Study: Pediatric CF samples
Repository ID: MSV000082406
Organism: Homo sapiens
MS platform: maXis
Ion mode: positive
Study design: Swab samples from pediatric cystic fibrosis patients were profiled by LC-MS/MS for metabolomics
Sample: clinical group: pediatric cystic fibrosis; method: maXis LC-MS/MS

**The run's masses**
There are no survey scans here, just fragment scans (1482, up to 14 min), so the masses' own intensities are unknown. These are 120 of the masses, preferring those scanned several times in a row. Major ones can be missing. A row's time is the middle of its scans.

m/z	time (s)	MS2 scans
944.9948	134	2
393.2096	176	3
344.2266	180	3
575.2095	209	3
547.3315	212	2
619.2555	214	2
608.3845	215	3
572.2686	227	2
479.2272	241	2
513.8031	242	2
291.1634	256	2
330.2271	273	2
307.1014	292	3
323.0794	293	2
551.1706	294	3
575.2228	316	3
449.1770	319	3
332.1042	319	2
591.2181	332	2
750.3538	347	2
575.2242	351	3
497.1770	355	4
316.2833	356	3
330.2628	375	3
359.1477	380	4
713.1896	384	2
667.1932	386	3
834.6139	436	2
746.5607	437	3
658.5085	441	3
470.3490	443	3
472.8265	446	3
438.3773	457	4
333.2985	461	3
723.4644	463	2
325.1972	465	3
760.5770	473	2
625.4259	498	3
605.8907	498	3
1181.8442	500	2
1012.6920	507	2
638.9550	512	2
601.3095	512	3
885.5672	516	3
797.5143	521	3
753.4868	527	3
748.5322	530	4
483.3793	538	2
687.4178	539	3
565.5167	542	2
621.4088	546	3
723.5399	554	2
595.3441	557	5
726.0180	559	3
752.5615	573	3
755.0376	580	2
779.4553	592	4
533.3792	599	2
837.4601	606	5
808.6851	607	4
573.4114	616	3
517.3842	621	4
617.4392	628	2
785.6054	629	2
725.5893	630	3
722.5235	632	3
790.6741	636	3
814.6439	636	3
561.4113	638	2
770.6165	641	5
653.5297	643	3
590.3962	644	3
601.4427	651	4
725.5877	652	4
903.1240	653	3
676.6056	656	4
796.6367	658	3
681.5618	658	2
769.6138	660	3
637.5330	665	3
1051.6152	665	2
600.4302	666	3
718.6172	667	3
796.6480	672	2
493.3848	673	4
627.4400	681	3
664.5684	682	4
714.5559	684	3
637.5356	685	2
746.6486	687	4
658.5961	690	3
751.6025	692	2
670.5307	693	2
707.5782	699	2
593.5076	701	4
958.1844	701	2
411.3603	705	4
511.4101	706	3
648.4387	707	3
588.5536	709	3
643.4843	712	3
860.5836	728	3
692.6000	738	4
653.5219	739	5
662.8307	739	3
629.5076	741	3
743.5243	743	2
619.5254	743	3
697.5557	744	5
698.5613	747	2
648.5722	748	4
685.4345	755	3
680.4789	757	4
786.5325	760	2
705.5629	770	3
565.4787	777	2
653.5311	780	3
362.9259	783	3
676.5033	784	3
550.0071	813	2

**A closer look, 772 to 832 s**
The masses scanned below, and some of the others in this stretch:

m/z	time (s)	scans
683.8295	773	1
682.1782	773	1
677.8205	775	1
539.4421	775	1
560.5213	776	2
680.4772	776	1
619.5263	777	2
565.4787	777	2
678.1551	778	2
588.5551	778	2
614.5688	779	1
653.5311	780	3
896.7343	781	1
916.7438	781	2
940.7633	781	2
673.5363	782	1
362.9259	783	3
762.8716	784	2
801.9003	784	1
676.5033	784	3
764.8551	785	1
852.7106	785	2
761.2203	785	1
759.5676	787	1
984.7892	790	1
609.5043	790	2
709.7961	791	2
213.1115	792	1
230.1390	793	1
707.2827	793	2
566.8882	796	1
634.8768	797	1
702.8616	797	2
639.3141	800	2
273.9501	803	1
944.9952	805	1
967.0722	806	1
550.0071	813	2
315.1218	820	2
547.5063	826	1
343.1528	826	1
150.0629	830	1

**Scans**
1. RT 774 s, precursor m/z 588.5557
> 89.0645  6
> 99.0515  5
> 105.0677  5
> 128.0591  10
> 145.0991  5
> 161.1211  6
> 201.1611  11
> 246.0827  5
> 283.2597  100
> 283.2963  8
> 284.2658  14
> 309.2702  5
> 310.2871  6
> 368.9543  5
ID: Best ion formula, uncertain: C35H74NO5+. A better scan would help confirm this. Much of the strong signal is not assigned to this ion.

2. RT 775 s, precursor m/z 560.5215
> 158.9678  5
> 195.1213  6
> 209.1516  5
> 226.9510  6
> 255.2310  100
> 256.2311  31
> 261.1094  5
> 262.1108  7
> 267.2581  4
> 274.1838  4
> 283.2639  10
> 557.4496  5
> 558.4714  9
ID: Ion C33H70NO5+, likely [M+NH4]+ of C33H66O5; structure open. A better scan would help confirm this.
Peak assignments: 255.2310 C16H31O2+; 195.1213 C8H19O5+

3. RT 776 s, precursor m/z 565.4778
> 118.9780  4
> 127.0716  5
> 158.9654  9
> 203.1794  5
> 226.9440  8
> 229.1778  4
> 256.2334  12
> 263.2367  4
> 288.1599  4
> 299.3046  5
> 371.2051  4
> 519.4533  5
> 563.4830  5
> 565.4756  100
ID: Elutes with scan 2, and together they fit one molecule, C33H66O5, as [M+NH4]+ there and [M+Na]+ here. That would make the ion C33H66NaO5+.

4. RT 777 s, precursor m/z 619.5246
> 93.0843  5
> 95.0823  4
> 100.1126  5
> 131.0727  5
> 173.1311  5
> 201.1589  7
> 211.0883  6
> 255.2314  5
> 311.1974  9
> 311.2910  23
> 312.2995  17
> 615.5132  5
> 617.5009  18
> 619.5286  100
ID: Best ion formula, uncertain: C39H71O5+. A better scan would help confirm this.

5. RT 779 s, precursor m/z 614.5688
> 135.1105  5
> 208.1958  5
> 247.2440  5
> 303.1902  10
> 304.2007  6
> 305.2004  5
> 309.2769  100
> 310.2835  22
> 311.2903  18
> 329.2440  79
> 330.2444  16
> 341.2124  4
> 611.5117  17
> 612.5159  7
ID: Best ion formula, uncertain: C37H76NO5+. A better scan would help confirm this. Much of the strong signal is not assigned to this ion.

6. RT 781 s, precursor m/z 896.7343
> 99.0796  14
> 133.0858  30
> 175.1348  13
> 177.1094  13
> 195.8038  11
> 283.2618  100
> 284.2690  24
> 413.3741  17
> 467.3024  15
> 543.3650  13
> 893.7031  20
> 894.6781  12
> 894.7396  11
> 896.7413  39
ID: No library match. No confident formula. Small ions: 133.0858 C6H13O3+.

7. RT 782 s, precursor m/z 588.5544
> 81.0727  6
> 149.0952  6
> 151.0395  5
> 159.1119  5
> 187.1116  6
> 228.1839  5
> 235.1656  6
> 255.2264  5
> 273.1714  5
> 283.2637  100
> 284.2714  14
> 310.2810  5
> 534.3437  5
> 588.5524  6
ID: Ion C35H74NO5+, likely [M+NH4]+ of C35H70O5; structure open.
Peak assignments: 588.5524 C35H74NO5+ (precursor); 283.2637 C18H35O2+; 149.0952 C10H13O+
Ranked candidates for C35H70O5 [M+NH4]+: 2-[2-(2-tridecoxyethoxy)ethoxy]ethyl hexadecanoate, CCCCCCCCCCCCCCCC(=O)OCCOCCOCCOCCCCCCCCCCCCC (0.52); not listed (0.48)

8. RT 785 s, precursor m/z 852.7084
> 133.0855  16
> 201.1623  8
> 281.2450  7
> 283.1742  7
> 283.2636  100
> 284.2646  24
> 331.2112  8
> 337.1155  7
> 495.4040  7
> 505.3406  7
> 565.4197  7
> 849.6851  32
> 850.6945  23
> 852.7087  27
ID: Best ion formula, uncertain: C54H94NO6+.
Peak assignments: 852.7087 C54H94NO6+ (precursor); 495.4040 C30H55O5+; 331.2112 C17H31O6+; 283.2636 C18H35O2+; 201.1623 C15H21+

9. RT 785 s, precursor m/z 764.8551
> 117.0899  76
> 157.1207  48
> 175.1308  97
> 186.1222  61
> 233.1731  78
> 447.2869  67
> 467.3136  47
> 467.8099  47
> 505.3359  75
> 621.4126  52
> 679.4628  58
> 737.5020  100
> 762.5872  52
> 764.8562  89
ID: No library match. No confident formula.

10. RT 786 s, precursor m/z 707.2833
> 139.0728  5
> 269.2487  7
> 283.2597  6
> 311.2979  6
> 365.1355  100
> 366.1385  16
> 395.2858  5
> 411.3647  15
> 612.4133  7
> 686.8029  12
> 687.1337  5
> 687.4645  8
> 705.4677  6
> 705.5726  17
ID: Best ion formula, uncertain: C40H44NaO10+. A better scan would help confirm this.
Peak assignments: 139.0728 C6H12NaO2+

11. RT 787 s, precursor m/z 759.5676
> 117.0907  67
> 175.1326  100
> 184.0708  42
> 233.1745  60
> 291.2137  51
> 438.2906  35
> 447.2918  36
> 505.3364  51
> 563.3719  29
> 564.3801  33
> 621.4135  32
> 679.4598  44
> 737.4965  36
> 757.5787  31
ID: Best ion formula, uncertain: C42H81NO8P+. The selected precursor is its M+1 isotope peak.

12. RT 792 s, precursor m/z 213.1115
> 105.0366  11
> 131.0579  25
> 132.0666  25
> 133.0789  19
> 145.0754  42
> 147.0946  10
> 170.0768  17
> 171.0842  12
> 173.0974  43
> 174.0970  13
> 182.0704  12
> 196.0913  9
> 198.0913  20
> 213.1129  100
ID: Best ion formula, uncertain: C12H13N4+. A better scan would help confirm this.

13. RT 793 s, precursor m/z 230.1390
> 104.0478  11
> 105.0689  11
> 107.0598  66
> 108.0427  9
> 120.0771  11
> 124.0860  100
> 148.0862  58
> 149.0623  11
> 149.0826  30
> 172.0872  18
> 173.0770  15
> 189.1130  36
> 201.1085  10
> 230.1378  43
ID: The ion is C12H16N5+. Likely class: Diazines. A better scan would help confirm this.
Peak assignments: 230.1378 C12H16N5+ (precursor); 189.1130 C10H13N4+; 172.0872 C10H10N3+; 149.0826 C7H9N4+; 148.0862 C8H10N3+; 124.0860 C6H10N3+; 107.0598 C6H7N2+; 105.0689 C8H9+

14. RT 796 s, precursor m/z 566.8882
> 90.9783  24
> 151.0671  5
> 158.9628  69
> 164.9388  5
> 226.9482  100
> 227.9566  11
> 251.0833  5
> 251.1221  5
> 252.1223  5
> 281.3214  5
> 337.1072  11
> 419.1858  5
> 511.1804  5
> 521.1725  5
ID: Reads as salt cluster ion.

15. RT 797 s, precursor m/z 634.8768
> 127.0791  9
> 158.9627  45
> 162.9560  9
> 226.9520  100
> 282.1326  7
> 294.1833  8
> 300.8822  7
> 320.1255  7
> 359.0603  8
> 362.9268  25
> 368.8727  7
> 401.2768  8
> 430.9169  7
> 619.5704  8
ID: Reads as salt cluster ion. A better scan would help confirm this.

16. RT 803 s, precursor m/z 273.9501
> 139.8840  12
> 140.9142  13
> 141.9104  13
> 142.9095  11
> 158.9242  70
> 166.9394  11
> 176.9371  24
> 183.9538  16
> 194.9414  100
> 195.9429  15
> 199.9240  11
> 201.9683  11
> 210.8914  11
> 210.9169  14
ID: Reads as inorganic or metal-containing ion.

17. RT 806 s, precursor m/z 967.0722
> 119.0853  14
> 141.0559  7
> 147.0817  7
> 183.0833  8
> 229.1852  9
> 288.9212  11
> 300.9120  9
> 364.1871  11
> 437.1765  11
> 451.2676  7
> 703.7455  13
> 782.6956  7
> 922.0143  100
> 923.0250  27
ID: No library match. No confident formula. Precursor loses C2H7N to 922.0143. Small ions: 119.0853 C9H11+.

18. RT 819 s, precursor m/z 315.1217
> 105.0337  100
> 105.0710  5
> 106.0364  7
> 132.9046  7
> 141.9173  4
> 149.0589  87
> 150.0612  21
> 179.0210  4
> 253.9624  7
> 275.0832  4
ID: Likely Diethylene glycol dibenzoate, O=C(OCCOCCOC(=O)c1ccccc1)c1ccccc1 or a close isomer (C18H18O5, [M+H]+). Likely class: Benzene and substituted derivatives.
Peak assignments: 149.0589 C9H9O2+; 105.0337 C7H5O+
Ranked candidates for C18H18O5 [M+H]+: Diethylene glycol dibenzoate, O=C(OCCOCCOC(=O)c1ccccc1)c1ccccc1 (0.35); not listed (0.65)

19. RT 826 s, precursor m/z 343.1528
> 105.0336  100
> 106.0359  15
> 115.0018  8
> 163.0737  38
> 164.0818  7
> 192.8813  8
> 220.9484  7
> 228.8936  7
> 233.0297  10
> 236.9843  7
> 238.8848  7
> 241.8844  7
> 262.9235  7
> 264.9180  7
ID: [M+H]+ of C20H22O5; a weak lead is Di(propylene glycol) dibenzoate, CC(COCC(C)OC(=O)c1ccccc1)OC(=O)c1ccccc1 or something close to it.
Peak assignments: 115.0018 C4H3O4+; 105.0336 C7H5O+
Ranked candidates for C20H22O5 [M+H]+: Di(propylene glycol) dibenzoate, CC(COCC(C)OC(=O)c1ccccc1)OC(=O)c1ccccc1 (0.43); 2-(2-benzoyloxypropoxy)propyl benzoate, CC(COC(=O)c1ccccc1)OCC(C)OC(=O)c1ccccc1 (0.06); not listed (0.51)

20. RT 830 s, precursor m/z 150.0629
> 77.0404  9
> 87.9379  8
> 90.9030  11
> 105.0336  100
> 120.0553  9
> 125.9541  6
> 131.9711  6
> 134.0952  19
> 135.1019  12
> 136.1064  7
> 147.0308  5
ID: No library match. No confident formula.

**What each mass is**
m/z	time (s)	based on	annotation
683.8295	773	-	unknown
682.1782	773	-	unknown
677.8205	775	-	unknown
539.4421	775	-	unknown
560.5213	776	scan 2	probably C33H66O5 [M+NH4]+
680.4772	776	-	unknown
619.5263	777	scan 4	tentatively C39H71O5+
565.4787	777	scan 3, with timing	probably [M+Na]+ of the molecule that gives 560.5213 (C33H66O5)
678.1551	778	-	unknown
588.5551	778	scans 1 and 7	probably C35H70O5 [M+NH4]+
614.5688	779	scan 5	tentatively C37H76NO5+ (the spectrum may be mixed)
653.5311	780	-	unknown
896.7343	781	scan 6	unknown
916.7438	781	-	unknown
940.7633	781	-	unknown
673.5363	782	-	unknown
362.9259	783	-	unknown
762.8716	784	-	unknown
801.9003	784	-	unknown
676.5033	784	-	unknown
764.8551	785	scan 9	unknown
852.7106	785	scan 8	tentatively C54H94NO6+
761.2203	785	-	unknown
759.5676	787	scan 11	perhaps an isotope peak of C42H81NO8P+
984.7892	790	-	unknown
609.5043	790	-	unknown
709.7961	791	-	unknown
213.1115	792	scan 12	tentatively C12H13N4+
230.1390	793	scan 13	probably C12H16N5+
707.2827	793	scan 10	tentatively C40H44NaO10+
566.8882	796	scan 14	probably a salt cluster ion
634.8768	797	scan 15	probably a salt cluster ion
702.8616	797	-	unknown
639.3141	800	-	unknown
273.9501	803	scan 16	probably an inorganic or metal-containing ion
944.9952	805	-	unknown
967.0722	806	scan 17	unknown
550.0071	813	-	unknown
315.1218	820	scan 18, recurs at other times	likely Diethylene glycol dibenzoate or an isomer, C18H18O5 [M+H]+, usually a lab contaminant (perhaps background, or a peak's tail)
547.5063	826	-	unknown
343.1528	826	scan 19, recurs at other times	tentatively Di(propylene glycol) dibenzoate or an isomer, C20H22O5 [M+H]+, usually a lab contaminant (perhaps background, or a peak's tail)
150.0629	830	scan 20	unknown

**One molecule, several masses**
- At 776 s, 2 masses probably come from one molecule, C33H66O5: 560.5213 [M+NH4]+ and 565.4787 [M+Na]+.